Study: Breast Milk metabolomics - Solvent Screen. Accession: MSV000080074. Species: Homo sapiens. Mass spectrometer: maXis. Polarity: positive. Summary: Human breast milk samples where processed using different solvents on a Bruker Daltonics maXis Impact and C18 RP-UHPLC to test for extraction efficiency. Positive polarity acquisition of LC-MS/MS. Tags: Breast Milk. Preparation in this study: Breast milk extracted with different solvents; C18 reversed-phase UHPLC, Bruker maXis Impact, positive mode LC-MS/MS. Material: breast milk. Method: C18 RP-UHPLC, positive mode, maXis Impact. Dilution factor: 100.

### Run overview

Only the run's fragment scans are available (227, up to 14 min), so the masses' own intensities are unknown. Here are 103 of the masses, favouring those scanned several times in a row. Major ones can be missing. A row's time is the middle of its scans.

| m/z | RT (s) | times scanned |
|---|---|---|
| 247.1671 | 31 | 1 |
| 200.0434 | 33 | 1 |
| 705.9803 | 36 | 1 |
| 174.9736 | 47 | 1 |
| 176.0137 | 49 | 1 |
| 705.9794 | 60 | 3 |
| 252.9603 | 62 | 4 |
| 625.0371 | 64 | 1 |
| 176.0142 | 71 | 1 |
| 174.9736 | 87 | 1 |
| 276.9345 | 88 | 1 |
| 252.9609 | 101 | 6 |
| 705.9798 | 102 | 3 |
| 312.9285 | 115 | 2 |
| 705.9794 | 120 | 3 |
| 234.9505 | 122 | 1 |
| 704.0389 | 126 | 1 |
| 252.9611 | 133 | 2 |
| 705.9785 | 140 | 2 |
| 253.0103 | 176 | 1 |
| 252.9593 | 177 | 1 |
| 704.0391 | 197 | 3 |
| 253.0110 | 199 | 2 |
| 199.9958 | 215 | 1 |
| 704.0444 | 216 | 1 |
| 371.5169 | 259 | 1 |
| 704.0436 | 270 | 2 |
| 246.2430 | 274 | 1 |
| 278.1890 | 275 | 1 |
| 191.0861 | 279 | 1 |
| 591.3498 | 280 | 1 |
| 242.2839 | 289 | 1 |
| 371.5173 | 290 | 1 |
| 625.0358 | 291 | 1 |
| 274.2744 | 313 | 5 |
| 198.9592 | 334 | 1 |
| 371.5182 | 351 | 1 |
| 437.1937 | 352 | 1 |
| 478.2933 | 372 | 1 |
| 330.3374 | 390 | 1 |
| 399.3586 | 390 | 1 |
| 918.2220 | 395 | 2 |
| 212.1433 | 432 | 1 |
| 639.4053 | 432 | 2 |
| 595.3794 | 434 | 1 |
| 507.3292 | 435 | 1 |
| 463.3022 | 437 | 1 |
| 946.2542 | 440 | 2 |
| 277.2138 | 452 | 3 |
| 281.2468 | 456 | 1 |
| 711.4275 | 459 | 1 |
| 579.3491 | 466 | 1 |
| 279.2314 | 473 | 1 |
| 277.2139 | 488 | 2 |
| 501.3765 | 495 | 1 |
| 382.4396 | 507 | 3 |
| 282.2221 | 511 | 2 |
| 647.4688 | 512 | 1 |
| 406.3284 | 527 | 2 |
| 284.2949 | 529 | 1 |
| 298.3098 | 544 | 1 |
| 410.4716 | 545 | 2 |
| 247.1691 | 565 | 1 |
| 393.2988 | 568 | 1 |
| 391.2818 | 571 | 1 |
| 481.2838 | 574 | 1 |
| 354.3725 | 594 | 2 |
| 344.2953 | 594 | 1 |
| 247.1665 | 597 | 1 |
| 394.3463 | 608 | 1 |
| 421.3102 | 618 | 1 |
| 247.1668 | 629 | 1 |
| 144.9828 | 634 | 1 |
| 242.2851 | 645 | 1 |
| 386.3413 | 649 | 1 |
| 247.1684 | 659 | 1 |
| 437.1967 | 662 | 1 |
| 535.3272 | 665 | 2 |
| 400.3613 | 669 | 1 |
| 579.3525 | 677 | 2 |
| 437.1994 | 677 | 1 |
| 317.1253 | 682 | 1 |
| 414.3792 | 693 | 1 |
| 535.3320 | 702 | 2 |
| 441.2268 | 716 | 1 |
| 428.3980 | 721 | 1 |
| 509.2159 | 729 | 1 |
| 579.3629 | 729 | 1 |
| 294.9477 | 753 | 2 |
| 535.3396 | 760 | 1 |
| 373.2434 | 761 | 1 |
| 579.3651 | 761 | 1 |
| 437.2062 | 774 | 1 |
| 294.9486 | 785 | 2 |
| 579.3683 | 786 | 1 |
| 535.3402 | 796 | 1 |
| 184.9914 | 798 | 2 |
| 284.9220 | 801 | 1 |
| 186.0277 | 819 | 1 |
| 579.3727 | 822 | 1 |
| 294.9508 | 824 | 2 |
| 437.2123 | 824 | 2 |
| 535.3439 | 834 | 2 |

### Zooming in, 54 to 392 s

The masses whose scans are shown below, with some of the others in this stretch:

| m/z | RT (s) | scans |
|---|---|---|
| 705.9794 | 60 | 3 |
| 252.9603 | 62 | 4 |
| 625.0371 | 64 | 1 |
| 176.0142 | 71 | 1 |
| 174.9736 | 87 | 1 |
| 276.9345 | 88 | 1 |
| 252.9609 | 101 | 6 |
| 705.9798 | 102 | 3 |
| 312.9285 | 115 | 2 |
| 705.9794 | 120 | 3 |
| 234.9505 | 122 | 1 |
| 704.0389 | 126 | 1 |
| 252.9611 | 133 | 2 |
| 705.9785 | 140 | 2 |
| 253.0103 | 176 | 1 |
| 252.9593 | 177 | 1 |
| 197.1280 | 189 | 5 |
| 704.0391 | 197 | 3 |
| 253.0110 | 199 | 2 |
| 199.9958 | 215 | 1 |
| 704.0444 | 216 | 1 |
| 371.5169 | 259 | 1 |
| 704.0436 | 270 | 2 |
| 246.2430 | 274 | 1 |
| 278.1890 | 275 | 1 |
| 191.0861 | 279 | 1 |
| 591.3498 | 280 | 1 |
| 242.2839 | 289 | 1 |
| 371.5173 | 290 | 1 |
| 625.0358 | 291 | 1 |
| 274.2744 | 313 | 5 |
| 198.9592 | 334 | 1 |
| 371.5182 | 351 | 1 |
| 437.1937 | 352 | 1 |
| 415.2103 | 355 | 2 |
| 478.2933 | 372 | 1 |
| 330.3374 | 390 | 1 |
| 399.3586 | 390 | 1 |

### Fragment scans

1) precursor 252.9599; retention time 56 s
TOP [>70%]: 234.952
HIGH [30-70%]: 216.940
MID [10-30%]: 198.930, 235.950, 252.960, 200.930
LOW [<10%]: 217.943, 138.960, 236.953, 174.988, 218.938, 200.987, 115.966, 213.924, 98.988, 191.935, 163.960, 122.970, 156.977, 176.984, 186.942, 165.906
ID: Likely inorganic or metal-containing ion. Confidence 0.80.

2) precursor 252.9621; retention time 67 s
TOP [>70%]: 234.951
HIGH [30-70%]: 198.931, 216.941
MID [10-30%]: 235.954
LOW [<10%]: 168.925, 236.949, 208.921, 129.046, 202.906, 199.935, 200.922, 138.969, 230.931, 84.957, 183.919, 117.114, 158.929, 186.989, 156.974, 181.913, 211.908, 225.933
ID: Likely inorganic or metal-containing ion. Confidence 0.80.

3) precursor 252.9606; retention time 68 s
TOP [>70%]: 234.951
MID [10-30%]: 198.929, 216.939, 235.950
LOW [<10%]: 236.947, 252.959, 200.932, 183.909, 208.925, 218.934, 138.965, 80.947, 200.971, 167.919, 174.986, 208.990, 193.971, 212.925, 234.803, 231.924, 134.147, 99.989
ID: Likely inorganic or metal-containing ion. A better scan would help confirm this. Confidence 0.70.

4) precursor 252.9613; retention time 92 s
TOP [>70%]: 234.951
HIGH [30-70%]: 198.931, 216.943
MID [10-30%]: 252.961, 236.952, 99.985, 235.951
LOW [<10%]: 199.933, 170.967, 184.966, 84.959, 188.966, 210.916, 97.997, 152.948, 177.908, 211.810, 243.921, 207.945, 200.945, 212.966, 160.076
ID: Likely inorganic or metal-containing ion. A better scan would help confirm this. Confidence 0.77.

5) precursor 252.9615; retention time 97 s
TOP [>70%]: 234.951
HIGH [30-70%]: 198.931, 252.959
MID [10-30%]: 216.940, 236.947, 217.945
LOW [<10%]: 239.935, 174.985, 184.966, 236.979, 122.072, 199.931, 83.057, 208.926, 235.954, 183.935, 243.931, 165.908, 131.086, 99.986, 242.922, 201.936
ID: Likely inorganic or metal-containing ion. A better scan would help confirm this. Confidence 0.78.

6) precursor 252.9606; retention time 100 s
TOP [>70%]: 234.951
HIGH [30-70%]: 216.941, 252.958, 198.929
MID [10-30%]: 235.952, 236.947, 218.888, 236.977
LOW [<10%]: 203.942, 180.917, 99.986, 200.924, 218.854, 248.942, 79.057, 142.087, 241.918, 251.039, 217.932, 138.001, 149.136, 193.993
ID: Likely inorganic or metal-containing ion. A better scan would help confirm this. Confidence 0.78.

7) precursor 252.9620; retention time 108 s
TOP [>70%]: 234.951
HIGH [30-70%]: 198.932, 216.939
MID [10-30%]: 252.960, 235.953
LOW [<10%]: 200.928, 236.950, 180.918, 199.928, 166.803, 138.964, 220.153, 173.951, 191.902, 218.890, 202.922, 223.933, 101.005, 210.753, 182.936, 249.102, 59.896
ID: Likely inorganic or metal-containing ion. A better scan would help confirm this. Confidence 0.71.

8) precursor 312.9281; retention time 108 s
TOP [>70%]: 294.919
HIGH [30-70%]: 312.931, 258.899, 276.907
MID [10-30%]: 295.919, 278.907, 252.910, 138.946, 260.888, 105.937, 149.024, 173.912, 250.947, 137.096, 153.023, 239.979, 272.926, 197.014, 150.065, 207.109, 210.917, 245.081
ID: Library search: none. Formula: undetermined. Losses from the precursor: H2O to 294.919, 2 H2O to 276.907.

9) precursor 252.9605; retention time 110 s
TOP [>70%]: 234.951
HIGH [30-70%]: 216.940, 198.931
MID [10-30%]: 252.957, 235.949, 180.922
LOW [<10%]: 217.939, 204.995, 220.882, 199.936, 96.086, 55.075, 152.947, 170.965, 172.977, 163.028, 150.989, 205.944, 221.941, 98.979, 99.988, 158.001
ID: Likely inorganic or metal-containing ion. A better scan would help confirm this. Confidence 0.77.

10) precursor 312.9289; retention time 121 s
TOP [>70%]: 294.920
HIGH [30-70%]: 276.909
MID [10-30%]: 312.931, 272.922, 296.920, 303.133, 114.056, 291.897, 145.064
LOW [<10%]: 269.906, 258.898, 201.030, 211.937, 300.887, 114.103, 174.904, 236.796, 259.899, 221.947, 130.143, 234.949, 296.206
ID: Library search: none. Formula: undetermined. Losses from the precursor: H2O to 294.920, 2 H2O to 276.909.

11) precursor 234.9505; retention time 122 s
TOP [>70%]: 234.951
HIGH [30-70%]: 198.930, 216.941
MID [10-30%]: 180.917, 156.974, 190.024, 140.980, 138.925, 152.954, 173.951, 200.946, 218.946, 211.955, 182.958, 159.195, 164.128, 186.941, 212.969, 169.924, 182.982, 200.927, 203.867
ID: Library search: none. Formula: undetermined. Losses from the precursor: H2O to 216.941, 2 H2O to 198.930, 3 H2O to 180.917.

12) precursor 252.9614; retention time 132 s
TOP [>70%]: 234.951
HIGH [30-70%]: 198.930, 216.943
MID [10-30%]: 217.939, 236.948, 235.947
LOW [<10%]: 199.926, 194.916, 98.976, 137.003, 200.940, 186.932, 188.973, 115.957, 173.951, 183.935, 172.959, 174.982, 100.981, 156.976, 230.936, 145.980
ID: Likely inorganic or metal-containing ion. Confidence 0.80.

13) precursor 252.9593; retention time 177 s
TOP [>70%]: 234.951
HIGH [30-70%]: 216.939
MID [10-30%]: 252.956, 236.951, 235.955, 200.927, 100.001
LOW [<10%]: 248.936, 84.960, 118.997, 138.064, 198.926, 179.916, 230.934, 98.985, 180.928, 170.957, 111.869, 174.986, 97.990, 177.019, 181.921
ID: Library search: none. Candidate ion formulas, none certain: C7H7Cl2N2O2S+ 0.68. If right, neutral C7H6Cl2N2O2S, [M+H]+. Assuming C7H7Cl2N2O2S+: peaks explained: 234.951 C7H5Cl2N2OS+, 216.939 C7H3Cl2N2S+, 200.927 C3H3Cl2N2O2S+, 181.921 C4H2Cl2NOS+, 180.928 C5H3Cl2OS+, 84.960 CH3Cl2+. Losses from the precursor: 2 H2O to 216.939.

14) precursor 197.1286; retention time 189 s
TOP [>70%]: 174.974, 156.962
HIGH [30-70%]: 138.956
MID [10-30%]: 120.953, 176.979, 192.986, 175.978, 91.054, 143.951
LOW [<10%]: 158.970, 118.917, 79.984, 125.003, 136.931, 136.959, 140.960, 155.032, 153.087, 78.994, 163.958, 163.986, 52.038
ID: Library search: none. Formula: undetermined.

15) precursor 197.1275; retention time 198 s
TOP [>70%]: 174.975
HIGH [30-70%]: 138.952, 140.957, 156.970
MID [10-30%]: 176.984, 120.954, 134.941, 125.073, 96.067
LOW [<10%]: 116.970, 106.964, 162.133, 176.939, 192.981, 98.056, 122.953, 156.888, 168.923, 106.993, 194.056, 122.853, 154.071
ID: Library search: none. Formula: undetermined.

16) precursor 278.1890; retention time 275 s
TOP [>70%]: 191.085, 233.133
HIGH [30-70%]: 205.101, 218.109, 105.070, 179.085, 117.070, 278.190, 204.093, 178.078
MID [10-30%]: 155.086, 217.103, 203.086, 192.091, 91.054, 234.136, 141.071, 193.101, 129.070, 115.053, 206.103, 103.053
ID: The ion is C20H24N+. Confidence 1.00.
Peak formulas, by exact mass: 278.190 = C20H24N+ (precursor) | 233.133 = C18H17+ (loss of C2H7N) | 205.101 = C16H13+ (loss of C4H11N) | 193.101 = C15H13+ (loss of C5H11N) | 191.085 = C15H11+ (loss of C5H13N) | 179.085 = C14H11+ (loss of C6H13N) | 155.086 = C12H11+ | 141.071 = C11H9+ | 129.070 = C10H9+ | 117.070 = C9H9+ | 115.053 = C9H7+ | 105.070 = C8H9+ | 103.053 = C8H7+ | 91.054 = C7H7+

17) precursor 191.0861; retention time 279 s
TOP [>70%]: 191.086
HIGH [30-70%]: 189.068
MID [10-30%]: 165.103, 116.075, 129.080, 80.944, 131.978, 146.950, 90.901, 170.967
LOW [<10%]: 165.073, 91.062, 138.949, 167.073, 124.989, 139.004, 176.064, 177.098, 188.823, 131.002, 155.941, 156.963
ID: Best ion formula, uncertain: C15H11+. Possibly formed in the source.

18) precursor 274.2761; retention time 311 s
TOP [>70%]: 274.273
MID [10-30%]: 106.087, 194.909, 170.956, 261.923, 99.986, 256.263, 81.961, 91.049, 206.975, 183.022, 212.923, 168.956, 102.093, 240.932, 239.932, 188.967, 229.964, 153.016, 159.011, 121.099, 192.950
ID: Best ion formula, uncertain: C16H36NO2+. A better scan would help confirm this. Some main peaks are unassigned, so the spectrum may be mixed.

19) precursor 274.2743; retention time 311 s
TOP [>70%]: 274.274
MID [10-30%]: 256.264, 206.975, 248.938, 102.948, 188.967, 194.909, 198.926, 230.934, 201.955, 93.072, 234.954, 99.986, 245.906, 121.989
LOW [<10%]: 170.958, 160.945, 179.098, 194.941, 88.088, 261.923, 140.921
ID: Best ion formula, uncertain: C16H36NO2+. Some main peaks are unassigned, so the spectrum may be mixed.

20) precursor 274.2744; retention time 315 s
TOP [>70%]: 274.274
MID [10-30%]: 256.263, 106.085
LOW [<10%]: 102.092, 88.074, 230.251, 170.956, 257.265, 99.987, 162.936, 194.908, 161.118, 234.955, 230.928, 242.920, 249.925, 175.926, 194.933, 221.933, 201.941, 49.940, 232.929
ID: Best ion formula, uncertain: C16H36NO2+.

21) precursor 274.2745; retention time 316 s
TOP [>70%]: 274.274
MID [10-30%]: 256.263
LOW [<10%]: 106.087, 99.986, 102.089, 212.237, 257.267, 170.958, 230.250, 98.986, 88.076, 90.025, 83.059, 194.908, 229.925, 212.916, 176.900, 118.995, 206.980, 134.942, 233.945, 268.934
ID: Best ion formula, uncertain: C16H36NO2+.

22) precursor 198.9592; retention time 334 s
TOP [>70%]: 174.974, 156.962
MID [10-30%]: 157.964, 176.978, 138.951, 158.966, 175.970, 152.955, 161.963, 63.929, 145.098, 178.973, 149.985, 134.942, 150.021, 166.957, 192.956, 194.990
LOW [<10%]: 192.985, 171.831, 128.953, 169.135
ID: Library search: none. Formula: undetermined. Losses from the precursor: CH2O2 to 152.955, CH2O2 + H2O to 134.942.

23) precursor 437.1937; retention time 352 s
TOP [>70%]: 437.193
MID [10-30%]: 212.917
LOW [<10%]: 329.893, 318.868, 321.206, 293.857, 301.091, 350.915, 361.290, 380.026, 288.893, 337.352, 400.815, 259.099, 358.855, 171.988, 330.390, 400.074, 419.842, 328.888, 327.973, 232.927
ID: Best ion formula, uncertain: C24H30NaO6+. Another ion of the same compound would help confirm this.

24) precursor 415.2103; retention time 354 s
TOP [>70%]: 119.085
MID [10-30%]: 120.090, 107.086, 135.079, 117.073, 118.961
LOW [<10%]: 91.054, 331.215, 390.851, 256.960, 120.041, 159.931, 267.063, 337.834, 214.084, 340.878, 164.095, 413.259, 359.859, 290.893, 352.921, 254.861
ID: C24H31O6+; most likely C24H30O6 as [M+H]+. No structure assigned. Confidence 0.71.
Peak formulas, by exact mass: 135.079 = C9H11O+ | 119.085 = C9H11+ | 107.086 = C8H11+ | 91.054 = C7H7+

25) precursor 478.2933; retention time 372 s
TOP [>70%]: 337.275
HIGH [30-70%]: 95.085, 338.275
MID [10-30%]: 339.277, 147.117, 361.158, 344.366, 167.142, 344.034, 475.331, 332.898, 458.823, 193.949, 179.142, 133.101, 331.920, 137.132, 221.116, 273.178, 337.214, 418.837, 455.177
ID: lysophosphatidylethanolamine; LPE 18:2; C23H44NO7P; [M+H]+.
Peak formulas, by exact mass: 337.275 = C21H37O3+ | 337.214 = C16H34O5P+ | 221.116 = C13H17O3+ | 179.142 = C12H19O+ | 167.142 = C11H19O+ | 147.117 = C11H15+ | 137.132 = C10H17+ | 133.101 = C10H13+ | 95.085 = C7H11+

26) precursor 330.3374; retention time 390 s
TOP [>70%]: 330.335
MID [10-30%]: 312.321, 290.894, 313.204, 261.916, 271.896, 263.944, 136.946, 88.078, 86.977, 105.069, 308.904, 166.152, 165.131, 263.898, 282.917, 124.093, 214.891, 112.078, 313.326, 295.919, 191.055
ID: Best ion formula, uncertain: C20H44NO2+. A better scan would help confirm this. Some main peaks are unassigned, so the spectrum may be mixed.

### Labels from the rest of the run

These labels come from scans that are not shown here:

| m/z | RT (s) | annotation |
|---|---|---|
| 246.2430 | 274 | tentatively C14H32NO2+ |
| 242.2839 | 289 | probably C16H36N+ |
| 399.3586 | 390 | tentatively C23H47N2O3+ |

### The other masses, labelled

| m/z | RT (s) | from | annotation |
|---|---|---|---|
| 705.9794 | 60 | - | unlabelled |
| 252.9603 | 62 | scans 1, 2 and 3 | probably an inorganic or metal-containing ion |
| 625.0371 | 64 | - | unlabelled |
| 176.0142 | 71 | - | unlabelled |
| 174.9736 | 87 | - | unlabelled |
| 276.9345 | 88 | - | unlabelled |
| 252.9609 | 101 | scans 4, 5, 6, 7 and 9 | probably an inorganic or metal-containing ion |
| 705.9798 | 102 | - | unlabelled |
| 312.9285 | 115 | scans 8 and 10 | unlabelled |
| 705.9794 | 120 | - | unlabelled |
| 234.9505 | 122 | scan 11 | unlabelled |
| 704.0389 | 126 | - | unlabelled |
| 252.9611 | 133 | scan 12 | probably an inorganic or metal-containing ion |
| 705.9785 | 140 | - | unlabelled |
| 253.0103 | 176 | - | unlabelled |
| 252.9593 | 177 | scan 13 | unlabelled |
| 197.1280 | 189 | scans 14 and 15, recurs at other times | unlabelled (perhaps background, or a peak's tail) |
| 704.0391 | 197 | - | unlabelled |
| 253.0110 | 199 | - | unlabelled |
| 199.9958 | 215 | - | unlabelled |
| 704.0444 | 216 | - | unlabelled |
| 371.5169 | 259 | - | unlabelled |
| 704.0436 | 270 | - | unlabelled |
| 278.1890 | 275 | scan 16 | C20H24N+ |
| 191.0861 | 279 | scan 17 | tentatively C15H11+ |
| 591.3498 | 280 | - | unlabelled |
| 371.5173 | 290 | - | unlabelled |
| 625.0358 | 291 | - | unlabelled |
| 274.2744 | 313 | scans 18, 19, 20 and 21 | tentatively C16H36NO2+ (the spectrum may be mixed) |
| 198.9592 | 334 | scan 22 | unlabelled |
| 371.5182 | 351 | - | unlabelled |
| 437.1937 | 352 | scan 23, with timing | probably [M+Na]+ of the molecule that gives 415.2103 (C24H30O6) |
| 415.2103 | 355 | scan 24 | probably C24H30O6 [M+H]+ |
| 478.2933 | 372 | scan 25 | LPE 18:2, C23H44NO7P [M+H]+ |
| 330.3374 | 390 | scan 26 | tentatively C20H44NO2+ (the spectrum may be mixed) |

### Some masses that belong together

- At 355 s, 2 masses probably come from one molecule, C24H30O6: 415.2103 [M+H]+ and 437.1937 [M+Na]+.